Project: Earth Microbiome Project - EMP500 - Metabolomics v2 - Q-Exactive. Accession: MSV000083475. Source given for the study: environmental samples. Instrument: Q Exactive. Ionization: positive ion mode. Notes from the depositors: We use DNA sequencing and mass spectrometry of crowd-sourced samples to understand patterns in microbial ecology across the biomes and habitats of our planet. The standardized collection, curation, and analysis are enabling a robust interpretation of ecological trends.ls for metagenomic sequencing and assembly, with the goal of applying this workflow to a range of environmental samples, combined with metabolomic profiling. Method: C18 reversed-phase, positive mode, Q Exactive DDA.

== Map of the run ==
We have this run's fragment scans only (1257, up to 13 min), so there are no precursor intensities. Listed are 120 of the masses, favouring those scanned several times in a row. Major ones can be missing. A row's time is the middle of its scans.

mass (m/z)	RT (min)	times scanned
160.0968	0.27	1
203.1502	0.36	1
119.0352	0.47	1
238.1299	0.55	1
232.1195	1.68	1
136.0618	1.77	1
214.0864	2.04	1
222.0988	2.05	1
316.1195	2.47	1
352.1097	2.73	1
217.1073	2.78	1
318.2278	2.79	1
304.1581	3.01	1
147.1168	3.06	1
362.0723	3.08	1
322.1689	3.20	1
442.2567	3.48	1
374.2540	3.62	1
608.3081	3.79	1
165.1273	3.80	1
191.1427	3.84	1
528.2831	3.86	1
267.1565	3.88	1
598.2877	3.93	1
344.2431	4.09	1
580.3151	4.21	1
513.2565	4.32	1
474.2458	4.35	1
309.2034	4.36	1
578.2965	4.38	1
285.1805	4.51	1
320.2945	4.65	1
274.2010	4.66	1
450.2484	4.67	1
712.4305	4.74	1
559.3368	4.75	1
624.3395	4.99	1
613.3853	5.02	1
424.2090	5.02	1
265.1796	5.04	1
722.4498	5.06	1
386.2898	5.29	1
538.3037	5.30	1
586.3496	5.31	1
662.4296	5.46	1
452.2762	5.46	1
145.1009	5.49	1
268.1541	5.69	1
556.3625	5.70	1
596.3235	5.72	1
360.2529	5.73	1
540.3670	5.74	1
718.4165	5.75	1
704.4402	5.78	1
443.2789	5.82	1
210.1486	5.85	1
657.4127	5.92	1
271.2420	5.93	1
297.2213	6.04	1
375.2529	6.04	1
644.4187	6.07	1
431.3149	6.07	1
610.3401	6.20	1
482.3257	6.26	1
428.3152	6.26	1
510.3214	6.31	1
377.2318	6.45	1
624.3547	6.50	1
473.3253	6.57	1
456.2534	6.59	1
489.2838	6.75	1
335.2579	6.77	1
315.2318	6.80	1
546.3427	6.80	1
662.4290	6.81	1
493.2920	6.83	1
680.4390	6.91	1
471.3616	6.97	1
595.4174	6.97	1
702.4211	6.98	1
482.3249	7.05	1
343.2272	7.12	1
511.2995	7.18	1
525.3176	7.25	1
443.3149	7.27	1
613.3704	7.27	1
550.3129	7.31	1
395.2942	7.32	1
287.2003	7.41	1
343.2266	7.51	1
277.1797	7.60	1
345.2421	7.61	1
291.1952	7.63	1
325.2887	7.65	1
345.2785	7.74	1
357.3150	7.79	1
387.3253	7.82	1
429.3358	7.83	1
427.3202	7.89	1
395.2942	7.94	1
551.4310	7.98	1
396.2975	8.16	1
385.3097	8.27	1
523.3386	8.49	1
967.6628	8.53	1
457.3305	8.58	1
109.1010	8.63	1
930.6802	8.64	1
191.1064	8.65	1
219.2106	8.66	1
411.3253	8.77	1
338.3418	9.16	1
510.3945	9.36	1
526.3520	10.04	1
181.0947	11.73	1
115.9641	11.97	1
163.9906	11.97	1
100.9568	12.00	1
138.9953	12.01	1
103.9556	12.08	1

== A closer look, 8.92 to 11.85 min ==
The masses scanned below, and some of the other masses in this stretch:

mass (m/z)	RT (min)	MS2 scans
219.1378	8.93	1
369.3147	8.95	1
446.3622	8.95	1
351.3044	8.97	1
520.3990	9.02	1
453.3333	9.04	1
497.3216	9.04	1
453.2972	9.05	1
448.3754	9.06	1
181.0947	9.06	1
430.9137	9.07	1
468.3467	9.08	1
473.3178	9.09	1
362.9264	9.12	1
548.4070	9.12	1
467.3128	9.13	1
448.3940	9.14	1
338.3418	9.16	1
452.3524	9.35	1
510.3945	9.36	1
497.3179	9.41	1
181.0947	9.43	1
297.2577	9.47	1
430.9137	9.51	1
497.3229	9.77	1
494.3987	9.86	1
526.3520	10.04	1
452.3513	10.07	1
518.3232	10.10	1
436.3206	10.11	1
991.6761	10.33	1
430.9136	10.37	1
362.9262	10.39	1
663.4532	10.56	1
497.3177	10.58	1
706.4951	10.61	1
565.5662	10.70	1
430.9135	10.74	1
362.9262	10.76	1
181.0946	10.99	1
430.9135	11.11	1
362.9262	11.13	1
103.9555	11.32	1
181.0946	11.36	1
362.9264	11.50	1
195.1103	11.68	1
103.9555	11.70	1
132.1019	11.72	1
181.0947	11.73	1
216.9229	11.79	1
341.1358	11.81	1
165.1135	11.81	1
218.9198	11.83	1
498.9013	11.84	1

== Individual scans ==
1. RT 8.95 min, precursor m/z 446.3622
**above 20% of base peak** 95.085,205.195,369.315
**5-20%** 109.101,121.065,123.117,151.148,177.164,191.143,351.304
C28H48NO3+; most likely C28H44O3 as [M+NH4]+. No structure assigned. (p = 0.96).
Structure candidates for C28H44O3 [M+NH4]+, most likely first: 19% CCC1(C)CCCC2(C)C1CCC1(C)C3CC=C(C(C)=O)CC3(C)C(OC(C)=O)CC21; 81% not listed

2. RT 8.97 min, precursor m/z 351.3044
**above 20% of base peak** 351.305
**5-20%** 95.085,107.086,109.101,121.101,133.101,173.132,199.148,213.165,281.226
Ion formula probably C26H39+. (p = 0.74)

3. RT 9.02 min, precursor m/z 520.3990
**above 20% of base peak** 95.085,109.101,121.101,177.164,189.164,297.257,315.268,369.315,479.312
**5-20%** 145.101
Fragments: 369.315 C26H41O+, 297.257 C22H33+, 189.164 C14H21+, 177.164 C13H21+, 109.101 C8H13+, 95.085 C7H11+. C31H54NO5+; most likely C31H50O5 as [M+NH4]+. No structure assigned. (p = 0.80)

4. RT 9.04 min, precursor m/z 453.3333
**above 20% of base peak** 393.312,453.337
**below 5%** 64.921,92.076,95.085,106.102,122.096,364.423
Precursor loses C2H4O2 to 393.312. By mass alone: 122.096 C8H12N+, 95.085 C7H11+. Tentative formulas, best first: C25H45N2O5+, score 0.08.

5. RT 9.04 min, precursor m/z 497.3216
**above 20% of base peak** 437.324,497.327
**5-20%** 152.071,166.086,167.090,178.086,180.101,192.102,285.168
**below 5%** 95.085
By mass alone: 152.071 C8H10NO2+, 95.085 C7H11+.

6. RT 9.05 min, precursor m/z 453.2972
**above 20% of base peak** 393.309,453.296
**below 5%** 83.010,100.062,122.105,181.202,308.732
Ion formula probably C27H42NaO4+.

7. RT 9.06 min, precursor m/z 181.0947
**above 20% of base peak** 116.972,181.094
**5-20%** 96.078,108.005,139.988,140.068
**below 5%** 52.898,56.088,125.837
Ion formula probably C7H14N2NaO2+.

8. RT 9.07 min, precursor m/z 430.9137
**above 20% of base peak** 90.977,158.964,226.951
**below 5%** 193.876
Likely salt cluster ion. (p = 0.84)

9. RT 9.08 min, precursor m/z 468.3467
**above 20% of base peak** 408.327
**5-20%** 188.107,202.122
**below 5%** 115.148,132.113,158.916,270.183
Fragments: 408.327 C28H42NO+, 188.107 C12H14NO+. C30H46NO3+; most likely C30H45NO3 as [M+H]+. No structure assigned. (p = 0.91)

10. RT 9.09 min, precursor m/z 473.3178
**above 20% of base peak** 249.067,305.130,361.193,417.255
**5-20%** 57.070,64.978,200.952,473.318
C29H46O3P+; most likely C29H45O3P as [M+H]+. No structure assigned. (p = 0.90). Likely class: Benzene and substituted derivatives.
Structure candidates for C29H45O3P [M+H]+, most likely first: 25% CC(C)(C)c1ccc(OP(C)(=O)Oc2ccc(C(C)(C)C)cc2C(C)(C)C)c(C(C)(C)C)c1; 14% bis(2,4-ditert-butylphenyl) methyl phosphite, COP(Oc1ccc(C(C)(C)C)cc1C(C)(C)C)Oc1ccc(C(C)(C)C)cc1C(C)(C)C; 11% Cc1cc(C(C)(C)C)c(OP(O)Oc2ccc(C(C)(C)C)cc2C(C)(C)C)c(C(C)(C)C)c1; 50% not listed

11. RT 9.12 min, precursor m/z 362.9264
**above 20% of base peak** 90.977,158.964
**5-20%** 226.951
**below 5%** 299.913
Likely salt cluster ion. (p = 0.94)

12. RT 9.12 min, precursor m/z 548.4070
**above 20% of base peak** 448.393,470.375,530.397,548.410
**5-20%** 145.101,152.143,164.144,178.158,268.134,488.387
Precursor loses H2O to 530.397, C2H4O2 to 488.387. Tentative formulas, best first: C36H54NO3+, score 0.59. Under C36H54NO3+: assigned ions: 530.397 C36H52NO2+, 488.387 C34H50NO+, 448.393 C32H50N+.

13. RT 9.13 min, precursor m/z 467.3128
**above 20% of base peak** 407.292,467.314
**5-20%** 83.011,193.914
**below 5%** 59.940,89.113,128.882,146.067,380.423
Precursor loses C2H4O2 to 407.292. Ion formula probably C28H44NaO4+. (p = 0.83).
Structure candidates for C28H44O4 [M+Na]+, most likely first: 12% 16beta-Acetoxy-20,24-dimethyl-12,24-dioxo-25-norscalarane, CCC1(C)CCCC2(C)C1CCC1(C)C3CC(OC(C)=O)C(C(C)=O)CC3(C)C(=O)CC21; 5% CC(=O)OC1CCC2(C)C3CCC4(C)C(CC5CCCCC54C(C)=O)C3CC(C)C2(O)C1; 83% not listed

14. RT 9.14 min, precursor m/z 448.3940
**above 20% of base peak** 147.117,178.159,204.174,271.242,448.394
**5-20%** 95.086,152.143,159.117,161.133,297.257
Ion formula probably C32H50N+. Another ion of the same compound would help confirm this. (p = 0.78)

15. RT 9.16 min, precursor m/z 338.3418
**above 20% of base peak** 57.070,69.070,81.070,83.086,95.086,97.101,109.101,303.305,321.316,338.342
Fragments: 97.101 C7H13+, 83.086 C6H11+, 69.070 C5H9+, 57.070 C4H9+. Lipid FA 22:1 amide (C22H43NO, [M+H]+), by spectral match. The chain is known only by its carbons and double bonds. Belongs to fatty acid amide.

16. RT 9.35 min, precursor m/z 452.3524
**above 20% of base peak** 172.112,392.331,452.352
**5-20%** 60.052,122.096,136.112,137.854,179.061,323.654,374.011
The ion is C30H46NO2+. (p = 0.98)

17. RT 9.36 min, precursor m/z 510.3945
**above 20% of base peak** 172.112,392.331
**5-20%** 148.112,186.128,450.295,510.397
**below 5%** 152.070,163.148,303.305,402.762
The ion is C33H52NO3+. (p = 0.93)

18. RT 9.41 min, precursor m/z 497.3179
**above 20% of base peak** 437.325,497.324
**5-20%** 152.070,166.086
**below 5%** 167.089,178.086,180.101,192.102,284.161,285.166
By mass alone: 152.070 C8H10NO2+.

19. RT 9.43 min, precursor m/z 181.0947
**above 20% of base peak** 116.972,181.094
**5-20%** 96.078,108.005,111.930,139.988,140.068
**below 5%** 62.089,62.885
Ion formula probably C7H14N2NaO2+.

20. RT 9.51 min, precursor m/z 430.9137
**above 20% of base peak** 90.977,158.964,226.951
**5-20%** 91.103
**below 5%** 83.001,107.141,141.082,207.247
Likely salt cluster ion. (p = 0.84)

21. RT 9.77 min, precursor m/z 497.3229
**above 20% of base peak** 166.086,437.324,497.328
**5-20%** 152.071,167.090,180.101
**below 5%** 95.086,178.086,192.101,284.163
By mass alone: 152.071 C8H10NO2+, 95.086 C7H11+.

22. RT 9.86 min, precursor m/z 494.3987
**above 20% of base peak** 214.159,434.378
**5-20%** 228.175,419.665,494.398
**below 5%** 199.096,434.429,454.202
Precursor loses C2H4O2 to 434.378. Ion formula probably C33H52NO2+. (p = 0.88)

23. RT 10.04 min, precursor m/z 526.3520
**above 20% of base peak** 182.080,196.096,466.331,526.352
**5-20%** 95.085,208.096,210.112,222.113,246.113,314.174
Precursor loses C2H4O2 to 466.331. Assigned ions: 466.331 C30H44NO3+, 208.096 C11H14NO3+, 196.096 C10H14NO3+, 182.080 C9H12NO3+. Ion formula probably C32H48NO5+. (p = 0.84) Likely class: Prenol lipids.

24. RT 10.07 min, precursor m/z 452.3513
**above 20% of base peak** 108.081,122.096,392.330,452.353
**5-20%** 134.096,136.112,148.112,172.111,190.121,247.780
Precursor loses C2H4O2 to 392.330. C30H46NO2+; most likely C30H45NO2 as [M+H]+. No structure assigned. (p = 0.72)

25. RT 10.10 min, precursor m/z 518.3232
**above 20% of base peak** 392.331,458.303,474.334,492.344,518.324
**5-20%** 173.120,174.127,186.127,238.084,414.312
Precursor loses CO2 to 474.334, C2H4O2 to 458.303. Fragment formulas: 474.334 C30H45NNaO2+, 458.303 C29H41NNaO2+, 414.312 C28H41NNa+, 392.331 C28H42N+, 186.127 C13H16N+, 174.127 C12H16N+. Ion formula probably C31H45NNaO4+. (p = 0.64)

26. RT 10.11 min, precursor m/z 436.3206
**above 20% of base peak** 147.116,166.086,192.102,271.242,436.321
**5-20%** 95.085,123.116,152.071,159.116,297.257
By mass alone: 159.116 C12H15+, 152.071 C8H10NO2+, 147.116 C11H15+, 95.085 C7H11+. Tentative formulas, best first: C29H42NO2+, score 0.86. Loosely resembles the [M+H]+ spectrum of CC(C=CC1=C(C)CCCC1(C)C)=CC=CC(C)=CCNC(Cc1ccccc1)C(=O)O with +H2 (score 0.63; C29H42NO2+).

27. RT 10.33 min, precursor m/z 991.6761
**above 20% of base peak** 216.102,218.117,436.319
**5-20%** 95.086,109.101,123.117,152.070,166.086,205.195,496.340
By mass alone: 152.070 C8H10NO2+, 109.101 C8H13+, 95.086 C7H11+.

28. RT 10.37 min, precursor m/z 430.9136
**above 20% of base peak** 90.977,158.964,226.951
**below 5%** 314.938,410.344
Likely salt cluster ion. (p = 0.84)

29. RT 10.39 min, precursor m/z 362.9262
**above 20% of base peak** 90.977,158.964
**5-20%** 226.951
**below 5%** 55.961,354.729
Likely salt cluster ion. (p = 0.94)

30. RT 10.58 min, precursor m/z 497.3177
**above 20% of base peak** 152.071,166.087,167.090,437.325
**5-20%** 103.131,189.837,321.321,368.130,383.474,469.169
By mass alone: 166.087 C9H12NO2+, 152.071 C8H10NO2+.

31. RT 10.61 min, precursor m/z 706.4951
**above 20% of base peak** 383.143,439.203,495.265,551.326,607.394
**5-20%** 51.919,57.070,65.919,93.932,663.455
By mass alone: 57.070 C4H9+. Tentative formulas, best first: C44H69NO4P+, score 0.13.

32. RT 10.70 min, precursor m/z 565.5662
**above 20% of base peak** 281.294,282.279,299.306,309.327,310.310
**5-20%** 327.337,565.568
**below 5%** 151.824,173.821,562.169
[M+H]+ of C36H72N2O2; probably N-[2-(hexadecanoylamino)ethyl]octadecanamide, CCCCCCCCCCCCCCCCCC(=O)NCCNC(=O)CCCCCCCCCCCCCCC or a near isomer. (p = 0.73) Likely class: Fatty Acyls.

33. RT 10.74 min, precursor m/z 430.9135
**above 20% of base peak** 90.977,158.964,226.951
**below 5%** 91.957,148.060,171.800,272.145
Likely salt cluster ion. (p = 0.84)

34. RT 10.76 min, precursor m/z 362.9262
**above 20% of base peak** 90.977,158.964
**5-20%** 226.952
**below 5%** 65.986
Likely salt cluster ion. (p = 0.94)

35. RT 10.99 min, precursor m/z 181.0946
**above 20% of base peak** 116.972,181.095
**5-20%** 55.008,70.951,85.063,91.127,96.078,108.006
The ion is C7H14N2NaO2+. This scan alone may not settle the call.

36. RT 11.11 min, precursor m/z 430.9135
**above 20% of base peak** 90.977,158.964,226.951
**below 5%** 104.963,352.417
Likely salt cluster ion. (p = 0.84)

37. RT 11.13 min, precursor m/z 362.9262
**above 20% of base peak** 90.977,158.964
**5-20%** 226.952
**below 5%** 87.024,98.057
Likely salt cluster ion. (p = 0.94)

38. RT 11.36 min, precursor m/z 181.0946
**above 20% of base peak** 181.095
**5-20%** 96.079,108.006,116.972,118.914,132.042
Fragment formulas: 108.006 C3H3NNaO2+, 96.079 C4H11NNa+. C7H14N2NaO2+; most likely C7H14N2O2 as [M+Na]+. No structure assigned. (p = 0.73)

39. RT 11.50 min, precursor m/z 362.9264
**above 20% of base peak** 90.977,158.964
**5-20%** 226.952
Likely salt cluster ion. (p = 0.94)

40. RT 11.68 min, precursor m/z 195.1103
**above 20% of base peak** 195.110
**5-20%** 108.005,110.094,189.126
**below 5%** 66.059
Assigned ions: 110.094 C5H13NNa+, 108.005 C3H3NNaO2+. C8H16N2NaO2+; most likely C8H16N2O2 as [M+Na]+. No structure assigned. (p = 0.82)

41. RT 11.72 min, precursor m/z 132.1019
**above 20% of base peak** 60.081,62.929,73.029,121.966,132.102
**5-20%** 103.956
Precursor loses C3H9N to 73.029. C6H14NO2+; most likely C6H14NO2 as [M]+. No structure assigned.

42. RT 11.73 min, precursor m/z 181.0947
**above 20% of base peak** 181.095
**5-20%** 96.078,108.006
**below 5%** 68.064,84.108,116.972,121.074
C7H14N2NaO2+; most likely C7H14N2O2 as [M+Na]+. No structure assigned. (p = 0.96).
Structure candidates for C7H14N2O2 [M+Na]+, most likely first: 25% N-(diethylcarbamoyl)acetamide, CCN(CC)C(=O)NC(C)=O; 75% not listed

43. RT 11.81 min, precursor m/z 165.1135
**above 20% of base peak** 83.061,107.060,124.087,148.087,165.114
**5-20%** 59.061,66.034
The ion is C8H13N4+. (p = 1.00)

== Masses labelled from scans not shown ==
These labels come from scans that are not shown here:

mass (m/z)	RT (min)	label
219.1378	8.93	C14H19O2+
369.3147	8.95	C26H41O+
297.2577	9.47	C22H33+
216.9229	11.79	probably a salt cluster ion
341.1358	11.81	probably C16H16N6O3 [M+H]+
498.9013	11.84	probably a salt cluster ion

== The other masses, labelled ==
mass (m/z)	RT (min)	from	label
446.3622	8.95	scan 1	probably C28H44O3 [M+NH4]+
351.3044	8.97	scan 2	tentatively C26H39+
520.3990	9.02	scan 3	probably C31H50O5 [M+NH4]+
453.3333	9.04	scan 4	no label
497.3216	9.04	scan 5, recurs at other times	no label (perhaps background, or a peak's tail)
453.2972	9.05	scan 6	tentatively C27H42NaO4+
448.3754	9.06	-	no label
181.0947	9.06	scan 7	tentatively C7H14N2NaO2+
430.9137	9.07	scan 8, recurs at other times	probably a salt cluster ion (perhaps background, or a peak's tail)
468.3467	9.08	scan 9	probably C30H45NO3 [M+H]+
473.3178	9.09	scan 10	probably C29H45O3P [M+H]+
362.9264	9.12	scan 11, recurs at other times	probably a salt cluster ion (perhaps background, or a peak's tail)
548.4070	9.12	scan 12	no label
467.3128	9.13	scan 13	tentatively C28H44NaO4+
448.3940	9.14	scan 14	tentatively C32H50N+
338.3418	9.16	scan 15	putatively FA 22:1 amide, C22H43NO [M+H]+, usually a lab contaminant
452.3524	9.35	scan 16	C30H46NO2+
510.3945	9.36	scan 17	C33H52NO3+
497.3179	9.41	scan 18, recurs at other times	no label (perhaps background, or a peak's tail)
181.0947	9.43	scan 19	tentatively C7H14N2NaO2+
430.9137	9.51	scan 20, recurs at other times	probably a salt cluster ion (perhaps background, or a peak's tail)
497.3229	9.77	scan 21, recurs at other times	no label (perhaps background, or a peak's tail)
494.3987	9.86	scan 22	tentatively C33H52NO2+
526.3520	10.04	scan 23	tentatively C32H48NO5+
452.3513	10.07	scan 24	probably C30H45NO2 [M+H]+
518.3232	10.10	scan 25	tentatively C31H45NNaO4+
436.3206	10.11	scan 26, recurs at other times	no label (perhaps background, or a peak's tail)
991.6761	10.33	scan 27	no label
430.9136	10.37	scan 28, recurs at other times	probably a salt cluster ion (perhaps background, or a peak's tail)
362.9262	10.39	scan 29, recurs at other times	probably a salt cluster ion (perhaps background, or a peak's tail)
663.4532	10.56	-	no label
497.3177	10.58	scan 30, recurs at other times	no label (perhaps background, or a peak's tail)
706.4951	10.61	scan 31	no label
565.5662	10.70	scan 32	likely N-[2-(hexadecanoylamino)ethyl]octadecanamide or an isomer, C36H72N2O2 [M+H]+, usually a lab contaminant
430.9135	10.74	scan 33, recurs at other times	probably a salt cluster ion (perhaps background, or a peak's tail)
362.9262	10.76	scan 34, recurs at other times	probably a salt cluster ion (perhaps background, or a peak's tail)
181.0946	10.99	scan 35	probably C7H14N2NaO2+
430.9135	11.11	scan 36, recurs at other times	probably a salt cluster ion (perhaps background, or a peak's tail)
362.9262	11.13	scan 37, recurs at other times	probably a salt cluster ion (perhaps background, or a peak's tail)
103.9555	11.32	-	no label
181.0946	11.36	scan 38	probably C7H14N2O2 [M+Na]+
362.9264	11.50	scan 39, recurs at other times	probably a salt cluster ion (perhaps background, or a peak's tail)
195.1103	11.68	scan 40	probably C8H16N2O2 [M+Na]+
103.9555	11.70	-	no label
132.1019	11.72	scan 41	probably C6H14NO2 [M]+
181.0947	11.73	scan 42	probably C7H14N2O2 [M+Na]+
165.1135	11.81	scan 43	C8H13N4+
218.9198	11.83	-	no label